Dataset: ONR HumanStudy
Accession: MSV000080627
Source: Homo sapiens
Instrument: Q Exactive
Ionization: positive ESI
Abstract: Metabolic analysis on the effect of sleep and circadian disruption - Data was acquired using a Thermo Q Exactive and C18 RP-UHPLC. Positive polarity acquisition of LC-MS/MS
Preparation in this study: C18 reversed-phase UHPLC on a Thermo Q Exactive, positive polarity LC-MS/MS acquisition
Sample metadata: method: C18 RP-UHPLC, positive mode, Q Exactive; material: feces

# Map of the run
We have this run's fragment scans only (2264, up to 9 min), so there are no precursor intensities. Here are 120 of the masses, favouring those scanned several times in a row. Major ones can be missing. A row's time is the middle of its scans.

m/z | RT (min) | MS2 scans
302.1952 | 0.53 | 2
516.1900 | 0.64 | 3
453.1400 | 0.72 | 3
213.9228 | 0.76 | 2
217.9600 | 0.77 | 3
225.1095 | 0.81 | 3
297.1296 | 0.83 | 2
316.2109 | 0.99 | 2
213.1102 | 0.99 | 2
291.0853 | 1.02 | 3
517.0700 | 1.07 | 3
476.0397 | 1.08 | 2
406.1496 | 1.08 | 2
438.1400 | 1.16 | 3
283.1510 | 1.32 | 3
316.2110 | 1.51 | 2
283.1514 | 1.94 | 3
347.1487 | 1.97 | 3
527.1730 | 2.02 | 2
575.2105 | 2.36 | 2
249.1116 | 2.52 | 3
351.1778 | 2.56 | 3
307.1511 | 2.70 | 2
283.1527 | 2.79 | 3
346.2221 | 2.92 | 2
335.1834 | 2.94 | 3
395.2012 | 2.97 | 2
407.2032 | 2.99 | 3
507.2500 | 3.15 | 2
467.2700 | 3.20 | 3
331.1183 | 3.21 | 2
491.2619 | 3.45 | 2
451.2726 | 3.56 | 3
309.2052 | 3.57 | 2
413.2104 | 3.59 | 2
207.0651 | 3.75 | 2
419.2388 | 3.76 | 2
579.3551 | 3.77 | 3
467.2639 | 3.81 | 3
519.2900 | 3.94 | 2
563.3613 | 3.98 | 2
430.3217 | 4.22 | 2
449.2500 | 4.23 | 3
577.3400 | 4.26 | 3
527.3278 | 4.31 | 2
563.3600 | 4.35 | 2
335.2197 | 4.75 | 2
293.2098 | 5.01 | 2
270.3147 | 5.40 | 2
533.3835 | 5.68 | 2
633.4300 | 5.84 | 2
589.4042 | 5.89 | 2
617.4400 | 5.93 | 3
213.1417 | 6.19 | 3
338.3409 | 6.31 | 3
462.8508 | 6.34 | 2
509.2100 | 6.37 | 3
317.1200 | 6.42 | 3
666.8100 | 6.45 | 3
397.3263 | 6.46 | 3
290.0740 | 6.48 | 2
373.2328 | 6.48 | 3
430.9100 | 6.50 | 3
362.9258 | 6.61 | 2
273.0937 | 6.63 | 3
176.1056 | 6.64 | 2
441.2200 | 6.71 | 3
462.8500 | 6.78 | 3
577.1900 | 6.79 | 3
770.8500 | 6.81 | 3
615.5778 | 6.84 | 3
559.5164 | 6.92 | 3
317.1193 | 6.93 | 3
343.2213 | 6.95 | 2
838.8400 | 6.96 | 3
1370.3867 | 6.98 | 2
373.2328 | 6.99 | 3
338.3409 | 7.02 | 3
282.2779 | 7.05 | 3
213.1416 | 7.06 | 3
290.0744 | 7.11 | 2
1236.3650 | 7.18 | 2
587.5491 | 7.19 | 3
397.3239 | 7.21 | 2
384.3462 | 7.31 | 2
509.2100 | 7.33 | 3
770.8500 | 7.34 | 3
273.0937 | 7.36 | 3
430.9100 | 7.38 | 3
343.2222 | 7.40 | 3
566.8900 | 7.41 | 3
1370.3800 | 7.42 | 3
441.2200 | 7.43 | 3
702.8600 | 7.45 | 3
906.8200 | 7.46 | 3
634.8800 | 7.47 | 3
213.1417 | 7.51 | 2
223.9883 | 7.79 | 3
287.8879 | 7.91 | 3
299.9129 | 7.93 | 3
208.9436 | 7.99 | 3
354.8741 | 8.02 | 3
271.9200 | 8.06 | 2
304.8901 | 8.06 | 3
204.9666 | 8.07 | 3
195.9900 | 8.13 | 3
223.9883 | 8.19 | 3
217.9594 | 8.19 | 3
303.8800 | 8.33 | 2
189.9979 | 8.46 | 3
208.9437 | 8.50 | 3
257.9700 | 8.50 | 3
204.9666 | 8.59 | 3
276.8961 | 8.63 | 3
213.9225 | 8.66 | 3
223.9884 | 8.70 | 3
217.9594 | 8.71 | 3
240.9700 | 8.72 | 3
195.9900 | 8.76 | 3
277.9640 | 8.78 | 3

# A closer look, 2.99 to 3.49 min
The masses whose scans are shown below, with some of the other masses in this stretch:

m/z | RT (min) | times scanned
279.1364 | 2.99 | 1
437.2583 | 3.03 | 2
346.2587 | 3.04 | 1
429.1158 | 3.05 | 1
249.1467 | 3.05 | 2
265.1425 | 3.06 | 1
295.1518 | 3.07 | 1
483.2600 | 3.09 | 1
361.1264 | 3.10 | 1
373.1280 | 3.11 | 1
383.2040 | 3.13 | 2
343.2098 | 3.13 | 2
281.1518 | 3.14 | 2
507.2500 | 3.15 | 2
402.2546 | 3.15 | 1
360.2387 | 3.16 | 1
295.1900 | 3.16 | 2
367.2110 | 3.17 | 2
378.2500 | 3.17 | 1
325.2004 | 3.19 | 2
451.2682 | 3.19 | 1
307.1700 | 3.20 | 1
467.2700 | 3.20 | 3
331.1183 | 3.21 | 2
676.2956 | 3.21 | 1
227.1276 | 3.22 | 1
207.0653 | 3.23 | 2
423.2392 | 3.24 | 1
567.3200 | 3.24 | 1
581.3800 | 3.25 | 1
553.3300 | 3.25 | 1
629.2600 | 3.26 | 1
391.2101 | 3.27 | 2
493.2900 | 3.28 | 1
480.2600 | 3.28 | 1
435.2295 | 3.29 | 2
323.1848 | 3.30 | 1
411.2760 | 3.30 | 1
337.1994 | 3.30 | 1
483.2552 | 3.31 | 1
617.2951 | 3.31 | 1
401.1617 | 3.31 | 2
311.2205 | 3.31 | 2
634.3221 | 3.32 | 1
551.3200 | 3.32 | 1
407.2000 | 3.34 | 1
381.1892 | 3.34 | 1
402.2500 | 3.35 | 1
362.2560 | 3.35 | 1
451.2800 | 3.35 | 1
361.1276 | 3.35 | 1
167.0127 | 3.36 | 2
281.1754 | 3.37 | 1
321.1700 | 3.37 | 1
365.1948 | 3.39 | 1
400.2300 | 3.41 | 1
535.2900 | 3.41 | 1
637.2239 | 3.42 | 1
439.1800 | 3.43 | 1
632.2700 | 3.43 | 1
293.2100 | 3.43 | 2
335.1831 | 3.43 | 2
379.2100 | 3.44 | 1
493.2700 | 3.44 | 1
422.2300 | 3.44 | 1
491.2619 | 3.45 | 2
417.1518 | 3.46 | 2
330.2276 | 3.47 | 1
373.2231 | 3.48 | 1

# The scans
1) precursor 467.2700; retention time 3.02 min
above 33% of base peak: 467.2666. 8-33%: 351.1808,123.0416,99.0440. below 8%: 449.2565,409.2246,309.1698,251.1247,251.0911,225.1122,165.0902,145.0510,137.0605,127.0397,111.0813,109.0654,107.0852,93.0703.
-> Small ions: 93.0703 C7H9+. Candidate ion formulas, none certain: C24H39N2O7+, score 0.11. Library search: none.

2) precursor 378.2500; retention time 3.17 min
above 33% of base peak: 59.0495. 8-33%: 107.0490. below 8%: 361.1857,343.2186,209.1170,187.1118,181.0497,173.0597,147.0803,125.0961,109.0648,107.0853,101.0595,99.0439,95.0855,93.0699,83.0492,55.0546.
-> Ion formula probably C18H36NO7+. (p = 0.57).
Assigned peaks:
  m/z 55.0546 C4H7+
  m/z 59.0495 C3H7O+
  m/z 83.0492 C5H7O+
  m/z 93.0699 C7H9+
  m/z 95.0855 C7H11+
  m/z 99.0439 C5H7O2+
  m/z 101.0595 C5H9O2+
  m/z 107.0490 C7H7O+
  m/z 107.0853 C8H11+
  m/z 109.0648 C7H9O+
  m/z 147.0803 C10H11O+
  m/z 173.0597 C11H9O2+
  m/z 181.0497 C9H9O4+
  m/z 187.1118 C13H15O+

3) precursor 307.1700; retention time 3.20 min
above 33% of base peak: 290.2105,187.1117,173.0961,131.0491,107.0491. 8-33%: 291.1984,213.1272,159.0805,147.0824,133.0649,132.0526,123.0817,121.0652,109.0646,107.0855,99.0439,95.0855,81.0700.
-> Composition C21H23O2+; not identified further. (p = 0.98).
Assigned peaks:
  m/z 81.0700 C6H9+
  m/z 95.0855 C7H11+
  m/z 99.0439 C5H7O2+
  m/z 107.0491 C7H7O+
  m/z 107.0855 C8H11+
  m/z 109.0646 C7H9O+
  m/z 121.0652 C8H9O+
  m/z 131.0491 C9H7O+
  m/z 133.0649 C9H9O+
  m/z 159.0805 C11H11O+
  m/z 173.0961 C12H13O+
  m/z 187.1117 C13H15O+
  m/z 213.1272 C15H17O+ (loss of C6H6O)

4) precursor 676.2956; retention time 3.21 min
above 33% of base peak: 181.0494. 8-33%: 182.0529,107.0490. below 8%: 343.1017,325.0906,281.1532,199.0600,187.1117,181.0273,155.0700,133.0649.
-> Ion C34H46NO13+, likely [M+NH4]+ of C34H42O13; structure open. (p = 0.99).
Chance of each structure for C34H42O13 [M+NH4]+:
  COc1cc(C(=O)OCC2OC(OC(CCc3ccc(O)cc3)CC(O)CCc3ccc(O)cc3)C(O)C(O)C2O)cc(OC)c1O (in silico), p=0.17
  something else, p=0.83
Assigned peaks:
  m/z 107.0490 C7H7O+
  m/z 133.0649 C9H9O+
  m/z 181.0494 C9H9O4+
  m/z 187.1117 C13H15O+
  m/z 199.0600 C9H11O5+
  m/z 343.1017 C15H19O9+

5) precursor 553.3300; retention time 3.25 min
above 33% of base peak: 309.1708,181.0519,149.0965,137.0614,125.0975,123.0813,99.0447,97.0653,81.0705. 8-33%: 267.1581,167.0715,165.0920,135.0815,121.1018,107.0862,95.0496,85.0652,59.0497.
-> Small ions: 121.1018 C9H13+, 107.0862 C8H11+, 81.0705 C6H9+, 59.0497 C3H7O+. No formula scored well. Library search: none.

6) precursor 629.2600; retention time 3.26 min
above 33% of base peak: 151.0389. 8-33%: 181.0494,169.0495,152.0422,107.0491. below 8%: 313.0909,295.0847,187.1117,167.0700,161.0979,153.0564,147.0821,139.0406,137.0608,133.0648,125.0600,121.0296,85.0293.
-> Composition C33H41O12+; not identified further. (p = 0.96).
Assigned peaks:
  m/z 107.0491 C7H7O+
  m/z 125.0600 C7H9O2+
  m/z 133.0648 C9H9O+
  m/z 151.0389 C8H7O3+
  m/z 167.0700 C9H11O3+
  m/z 169.0495 C8H9O4+
  m/z 181.0494 C9H9O4+
  m/z 187.1117 C13H15O+
  m/z 313.0909 C14H17O8+

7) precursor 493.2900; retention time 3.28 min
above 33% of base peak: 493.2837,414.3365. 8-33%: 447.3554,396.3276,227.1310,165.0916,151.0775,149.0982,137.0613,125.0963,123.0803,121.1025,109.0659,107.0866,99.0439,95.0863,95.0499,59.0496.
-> Small ions: 121.1025 C9H13+, 107.0866 C8H11+, 95.0863 C7H11+, 59.0496 C3H7O+. No formula scored well. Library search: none.

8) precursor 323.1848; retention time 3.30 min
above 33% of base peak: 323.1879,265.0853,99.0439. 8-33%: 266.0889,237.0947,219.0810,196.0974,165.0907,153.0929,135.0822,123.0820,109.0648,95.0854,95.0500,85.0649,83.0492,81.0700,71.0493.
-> Ion formula probably C18H27O5+. (p = 0.57).
Assigned peaks:
  m/z 71.0493 C4H7O+
  m/z 81.0700 C6H9+
  m/z 83.0492 C5H7O+
  m/z 85.0649 C5H9O+
  m/z 95.0500 C6H7O+
  m/z 95.0854 C7H11+
  m/z 99.0439 C5H7O2+
  m/z 109.0648 C7H9O+
  m/z 165.0907 C10H13O2+
  m/z 323.1879 precursor

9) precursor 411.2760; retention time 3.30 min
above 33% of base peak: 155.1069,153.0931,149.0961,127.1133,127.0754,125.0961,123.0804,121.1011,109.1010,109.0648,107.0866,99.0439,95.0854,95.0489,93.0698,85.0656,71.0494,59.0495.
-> Small ions: 127.1133 C8H15O+, 107.0866 C8H11+, 59.0495 C3H7O+. Candidate ion formulas, none certain: C23H39O6+, score 0.24. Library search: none.

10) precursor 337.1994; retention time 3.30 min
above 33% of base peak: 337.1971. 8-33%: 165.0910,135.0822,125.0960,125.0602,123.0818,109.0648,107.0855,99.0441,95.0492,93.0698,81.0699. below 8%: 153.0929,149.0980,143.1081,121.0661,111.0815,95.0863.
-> Ion formula probably C19H29O5+. Another ion of the same compound would help confirm this. (p = 0.62).
Assigned peaks:
  m/z 81.0699 C6H9+
  m/z 93.0698 C7H9+
  m/z 95.0492 C6H7O+
  m/z 95.0863 C7H11+
  m/z 99.0441 C5H7O2+
  m/z 107.0855 C8H11+
  m/z 109.0648 C7H9O+
  m/z 111.0815 C7H11O+
  m/z 121.0661 C8H9O+
  m/z 125.0602 C7H9O2+
  m/z 143.1081 C8H15O2+
  m/z 165.0910 C10H13O2+
  m/z 337.1971 precursor

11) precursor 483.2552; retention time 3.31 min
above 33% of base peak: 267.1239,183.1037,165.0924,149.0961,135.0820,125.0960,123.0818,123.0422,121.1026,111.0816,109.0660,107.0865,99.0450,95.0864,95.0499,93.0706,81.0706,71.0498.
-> Small ions: 121.1026 C9H13+, 107.0865 C8H11+, 95.0864 C7H11+, 93.0706 C7H9+, 81.0706 C6H9+. No formula scored well. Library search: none.

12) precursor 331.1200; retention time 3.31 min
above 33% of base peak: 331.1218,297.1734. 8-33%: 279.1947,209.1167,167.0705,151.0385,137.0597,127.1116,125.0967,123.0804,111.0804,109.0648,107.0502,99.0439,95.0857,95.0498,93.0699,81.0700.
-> Small ions: 95.0857 C7H11+. No formula scored well. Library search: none.

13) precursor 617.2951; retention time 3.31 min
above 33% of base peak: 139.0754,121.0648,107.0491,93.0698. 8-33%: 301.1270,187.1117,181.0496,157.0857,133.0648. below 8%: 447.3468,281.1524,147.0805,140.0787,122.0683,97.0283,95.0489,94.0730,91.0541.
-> Ion formula probably C33H45O11+. (p = 0.79).
Assigned peaks:
  m/z 91.0541 C7H7+
  m/z 93.0698 C7H9+
  m/z 95.0489 C6H7O+
  m/z 97.0283 C5H5O2+
  m/z 107.0491 C7H7O+
  m/z 121.0648 C8H9O+
  m/z 133.0648 C9H9O+
  m/z 139.0754 C8H11O2+
  m/z 157.0857 C8H13O3+
  m/z 181.0496 C9H9O4+
  m/z 187.1117 C13H15O+
  m/z 301.1270 C14H21O7+

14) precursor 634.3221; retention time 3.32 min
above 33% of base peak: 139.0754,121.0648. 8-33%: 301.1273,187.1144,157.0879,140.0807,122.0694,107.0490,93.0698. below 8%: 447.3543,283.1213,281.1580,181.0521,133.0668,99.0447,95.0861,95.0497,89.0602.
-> Ion C33H48NO11+, likely [M+NH4]+ of C33H44O11; structure open. (p = 0.98).
Assigned peaks:
  m/z 93.0698 C7H9+
  m/z 107.0490 C7H7O+
  m/z 121.0648 C8H9O+
  m/z 139.0754 C8H11O2+
  m/z 301.1273 C14H21O7+

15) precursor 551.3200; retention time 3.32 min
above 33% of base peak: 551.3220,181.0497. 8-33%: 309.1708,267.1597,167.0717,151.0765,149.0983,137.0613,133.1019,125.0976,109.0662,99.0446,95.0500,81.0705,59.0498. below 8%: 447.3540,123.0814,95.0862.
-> Small ions: 133.1019 C10H13+, 109.0662 C7H9O+, 95.0862 C7H11+, 81.0705 C6H9+, 59.0498 C3H7O+. Candidate ion formulas, none certain: C30H47O9+, score 0.38. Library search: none.

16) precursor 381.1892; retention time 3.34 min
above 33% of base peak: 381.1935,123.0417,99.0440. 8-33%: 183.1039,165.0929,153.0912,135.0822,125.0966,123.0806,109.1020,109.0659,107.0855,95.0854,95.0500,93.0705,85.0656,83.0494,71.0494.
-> Small ions: 109.1020 C8H13+, 93.0705 C7H9+. No formula scored well. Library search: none.

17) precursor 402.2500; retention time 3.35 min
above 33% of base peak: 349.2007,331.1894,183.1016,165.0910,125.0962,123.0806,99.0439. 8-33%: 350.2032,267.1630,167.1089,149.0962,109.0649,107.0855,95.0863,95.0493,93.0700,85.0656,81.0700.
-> Ion formula probably C20H36NO7+. Another ion of the same compound would help confirm this. (p = 0.75).
Assigned peaks:
  m/z 81.0700 C6H9+
  m/z 85.0656 C5H9O+
  m/z 93.0700 C7H9+
  m/z 95.0493 C6H7O+
  m/z 95.0863 C7H11+
  m/z 99.0439 C5H7O2+
  m/z 107.0855 C8H11+
  m/z 109.0649 C7H9O+
  m/z 149.0962 C10H13O+
  m/z 165.0910 C10H13O2+
  m/z 183.1016 C10H15O3+
  m/z 331.1894 C20H27O4+
  m/z 349.2007 C20H29O5+ (loss of 2 H2O + NH3)

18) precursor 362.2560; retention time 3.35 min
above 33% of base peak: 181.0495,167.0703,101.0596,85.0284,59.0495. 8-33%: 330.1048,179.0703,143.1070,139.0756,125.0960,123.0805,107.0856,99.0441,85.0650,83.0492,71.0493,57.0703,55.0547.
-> Ion C18H36NO6+, likely [M+NH4]+ of C18H32O6; structure open. (p = 0.87).
Assigned peaks:
  m/z 55.0547 C4H7+
  m/z 57.0703 C4H9+
  m/z 59.0495 C3H7O+
  m/z 71.0493 C4H7O+
  m/z 83.0492 C5H7O+
  m/z 85.0284 C4H5O2+
  m/z 85.0650 C5H9O+
  m/z 99.0441 C5H7O2+
  m/z 101.0596 C5H9O2+
  m/z 107.0856 C8H11+
  m/z 139.0756 C8H11O2+
  m/z 143.1070 C8H15O2+
  m/z 167.0703 C9H11O3+
  m/z 179.0703 C10H11O3+
  m/z 181.0495 C9H9O4+

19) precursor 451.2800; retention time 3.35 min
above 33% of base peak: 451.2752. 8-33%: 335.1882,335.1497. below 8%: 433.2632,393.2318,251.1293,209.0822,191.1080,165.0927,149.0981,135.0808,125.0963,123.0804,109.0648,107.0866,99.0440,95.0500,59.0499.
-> Small ions: 107.0866 C8H11+, 59.0499 C3H7O+. Candidate ion formulas, none certain: C24H39N2O6+, score 0.26. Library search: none.

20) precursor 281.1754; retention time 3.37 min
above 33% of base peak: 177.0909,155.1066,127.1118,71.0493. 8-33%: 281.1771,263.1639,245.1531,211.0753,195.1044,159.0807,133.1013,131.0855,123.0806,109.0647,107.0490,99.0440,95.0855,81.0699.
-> Composition C16H25O4+; not identified further. (p = 0.99).
Assigned peaks:
  m/z 71.0493 C4H7O+
  m/z 81.0699 C6H9+
  m/z 95.0855 C7H11+
  m/z 99.0440 C5H7O2+
  m/z 107.0490 C7H7O+
  m/z 109.0647 C7H9O+
  m/z 127.1118 C8H15O+
  m/z 131.0855 C10H11+
  m/z 133.1013 C10H13+
  m/z 155.1066 C9H15O2+
  m/z 177.0909 C11H13O2+
  m/z 245.1531 C16H21O2+ (loss of 2 H2O)
  m/z 263.1639 C16H23O3+ (loss of H2O)
  m/z 281.1771 precursor

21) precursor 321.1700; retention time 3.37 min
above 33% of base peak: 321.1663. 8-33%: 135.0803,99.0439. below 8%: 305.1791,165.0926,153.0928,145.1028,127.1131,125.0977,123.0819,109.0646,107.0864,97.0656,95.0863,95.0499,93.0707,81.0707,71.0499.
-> Ion formula probably C16H26NaO5+. A better scan would help confirm this. (p = 0.69).
Assigned peaks:
  m/z 71.0499 C4H7O+
  m/z 81.0707 C6H9+
  m/z 93.0707 C7H9+
  m/z 95.0499 C6H7O+
  m/z 95.0863 C7H11+
  m/z 97.0656 C6H9O+
  m/z 99.0439 C5H7O2+
  m/z 107.0864 C8H11+
  m/z 109.0646 C7H9O+
  m/z 127.1131 C8H15O+
  m/z 135.0803 C9H11O+
  m/z 165.0926 C10H13O2+
  m/z 321.1663 precursor

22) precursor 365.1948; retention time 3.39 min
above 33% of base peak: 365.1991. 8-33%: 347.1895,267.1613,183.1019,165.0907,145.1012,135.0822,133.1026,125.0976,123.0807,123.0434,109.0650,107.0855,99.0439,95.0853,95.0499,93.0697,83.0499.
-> Candidate ion formulas, none certain: C20H29O6+, score 0.62. If right, neutral C20H28O6, [M+H]+. If C20H29O6+: fragment formulas: 267.1613 C15H23O4+, 183.1019 C10H15O3+, 165.0907 C10H13O2+, 145.1012 C11H13+, 133.1026 C10H13+, 123.0434 C7H7O2+, 109.0650 C7H9O+, 107.0855 C8H11+, 99.0439 C5H7O2+, 95.0853 C7H11+, 95.0499 C6H7O+, 93.0697 C7H9+, 83.0499 C5H7O+. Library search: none.

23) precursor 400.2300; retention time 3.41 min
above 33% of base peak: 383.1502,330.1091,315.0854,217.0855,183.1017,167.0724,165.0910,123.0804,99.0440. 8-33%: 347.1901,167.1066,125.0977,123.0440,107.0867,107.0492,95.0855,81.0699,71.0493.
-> Ion formula probably C20H34NO7+. A better scan would help confirm this. (p = 0.89).
Assigned peaks:
  m/z 71.0493 C4H7O+
  m/z 81.0699 C6H9+
  m/z 95.0855 C7H11+
  m/z 99.0440 C5H7O2+
  m/z 107.0492 C7H7O+
  m/z 107.0867 C8H11+
  m/z 123.0440 C7H7O2+
  m/z 165.0910 C10H13O2+
  m/z 167.1066 C10H15O2+
  m/z 183.1017 C10H15O3+
  m/z 217.0855 C13H13O3+

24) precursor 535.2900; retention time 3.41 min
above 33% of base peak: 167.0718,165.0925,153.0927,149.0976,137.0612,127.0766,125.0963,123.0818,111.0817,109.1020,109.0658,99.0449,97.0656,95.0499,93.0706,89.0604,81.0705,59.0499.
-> Small ions: 127.0766 C7H11O2+, 111.0817 C7H11O+, 109.1020 C8H13+, 93.0706 C7H9+, 89.0604 C4H9O2+, 81.0705 C6H9+, 59.0499 C3H7O+. Commonly read as 89.0604 (polyethylene glycol unit), though other structures fit. Candidate ion formulas, none certain: C29H43O9+, score 0.25. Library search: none.

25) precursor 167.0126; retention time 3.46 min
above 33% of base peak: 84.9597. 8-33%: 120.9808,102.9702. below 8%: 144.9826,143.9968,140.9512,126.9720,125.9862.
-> Reads as inorganic or metal-containing ion. (p = 0.80)

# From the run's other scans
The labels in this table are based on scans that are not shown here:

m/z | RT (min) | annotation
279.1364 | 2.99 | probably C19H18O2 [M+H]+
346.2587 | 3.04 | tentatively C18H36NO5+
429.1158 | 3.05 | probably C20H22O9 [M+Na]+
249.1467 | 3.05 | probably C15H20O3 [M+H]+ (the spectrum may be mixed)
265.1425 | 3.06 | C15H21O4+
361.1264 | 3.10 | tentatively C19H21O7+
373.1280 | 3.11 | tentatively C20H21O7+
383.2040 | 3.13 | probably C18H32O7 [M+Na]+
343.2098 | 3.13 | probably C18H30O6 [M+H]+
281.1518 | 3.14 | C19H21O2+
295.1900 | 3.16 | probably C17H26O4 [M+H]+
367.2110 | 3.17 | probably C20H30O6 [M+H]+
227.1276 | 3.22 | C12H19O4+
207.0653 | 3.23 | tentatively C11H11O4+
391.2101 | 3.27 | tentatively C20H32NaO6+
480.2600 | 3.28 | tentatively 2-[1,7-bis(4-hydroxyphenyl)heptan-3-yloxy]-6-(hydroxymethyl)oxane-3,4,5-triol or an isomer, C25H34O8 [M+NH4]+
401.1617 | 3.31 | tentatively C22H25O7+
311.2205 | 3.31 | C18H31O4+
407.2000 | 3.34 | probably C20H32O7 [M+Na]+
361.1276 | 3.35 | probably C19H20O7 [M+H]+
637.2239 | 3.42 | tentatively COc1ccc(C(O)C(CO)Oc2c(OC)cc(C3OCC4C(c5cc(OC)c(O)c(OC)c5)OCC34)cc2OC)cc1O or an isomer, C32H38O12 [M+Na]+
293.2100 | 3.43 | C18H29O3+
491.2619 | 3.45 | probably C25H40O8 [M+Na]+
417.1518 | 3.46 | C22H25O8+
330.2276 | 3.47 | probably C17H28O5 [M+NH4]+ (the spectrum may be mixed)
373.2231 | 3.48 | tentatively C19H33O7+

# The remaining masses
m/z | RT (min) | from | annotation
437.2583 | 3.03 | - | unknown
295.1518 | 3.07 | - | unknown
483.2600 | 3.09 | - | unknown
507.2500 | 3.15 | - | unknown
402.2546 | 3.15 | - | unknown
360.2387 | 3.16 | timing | probably [M+NH4]+ of the molecule that gives 343.2098 (C18H30O6)
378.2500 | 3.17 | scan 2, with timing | probably [M+NH4]+ of the molecule that gives 383.2040 (C18H32O7)
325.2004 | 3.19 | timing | probably [M+H-H2O]+ of the molecule that gives 343.2098 (C18H30O6)
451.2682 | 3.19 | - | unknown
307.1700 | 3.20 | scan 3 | C21H23O2+
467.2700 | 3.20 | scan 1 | unknown
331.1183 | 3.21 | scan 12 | unknown
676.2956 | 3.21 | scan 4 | probably C34H42O13 [M+NH4]+
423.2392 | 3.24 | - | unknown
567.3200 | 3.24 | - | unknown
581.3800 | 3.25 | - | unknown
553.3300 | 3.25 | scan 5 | unknown
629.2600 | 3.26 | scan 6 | C33H41O12+
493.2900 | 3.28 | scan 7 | unknown
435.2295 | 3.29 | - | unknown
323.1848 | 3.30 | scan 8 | tentatively C18H27O5+
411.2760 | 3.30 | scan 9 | unknown
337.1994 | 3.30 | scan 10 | tentatively C19H29O5+
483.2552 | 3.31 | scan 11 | unknown
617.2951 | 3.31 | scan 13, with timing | probably [M+H]+ of the molecule that gives 634.3221 (C33H44O11)
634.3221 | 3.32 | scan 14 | probably C33H44O11 [M+NH4]+
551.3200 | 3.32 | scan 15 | unknown
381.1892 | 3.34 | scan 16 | unknown
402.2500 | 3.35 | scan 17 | tentatively C20H36NO7+
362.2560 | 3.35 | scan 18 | probably C18H32O6 [M+NH4]+
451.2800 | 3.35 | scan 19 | unknown
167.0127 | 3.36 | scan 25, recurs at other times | probably an inorganic or metal-containing ion (perhaps background, or a peak's tail)
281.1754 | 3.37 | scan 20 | C16H25O4+
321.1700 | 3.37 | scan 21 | tentatively C16H26NaO5+
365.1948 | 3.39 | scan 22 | unknown
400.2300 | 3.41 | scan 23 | tentatively C20H34NO7+
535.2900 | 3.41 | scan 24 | unknown
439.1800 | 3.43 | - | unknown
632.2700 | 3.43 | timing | probably [M+NH4]+ of the molecule that gives 637.2239 (C32H38O12)
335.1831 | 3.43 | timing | probably [M+Na]+ of the molecule that gives 330.2276 (C17H28O5)
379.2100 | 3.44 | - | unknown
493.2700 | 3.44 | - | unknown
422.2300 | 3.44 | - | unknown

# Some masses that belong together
- At 3.13 min, 2 masses probably come from one molecule, C18H32O7: 383.2040 [M+Na]+ and 378.2500 [M+NH4]+.
- At 3.13 min, 3 masses probably come from one molecule, C18H30O6: 343.2098 [M+H]+, 360.2387 [M+NH4]+ and 325.2004 [M+H-H2O]+.
- At 3.32 min, 2 masses probably come from one molecule, C33H44O11: 634.3221 [M+NH4]+ and 617.2951 [M+H]+.
- At 3.42 min, 2 masses probably come from one molecule, tentatively COc1ccc(C(O)C(CO)Oc2c(OC)cc(C3OCC4C(c5cc(OC)c(O)c(OC)c5)OCC34)cc2OC)cc1O or an isomer (C32H38O12): 637.2239 [M+Na]+ and 632.2700 [M+NH4]+.
- At 3.47 min, 2 masses probably come from one molecule, C17H28O5: 330.2276 [M+NH4]+ and 335.1831 [M+Na]+.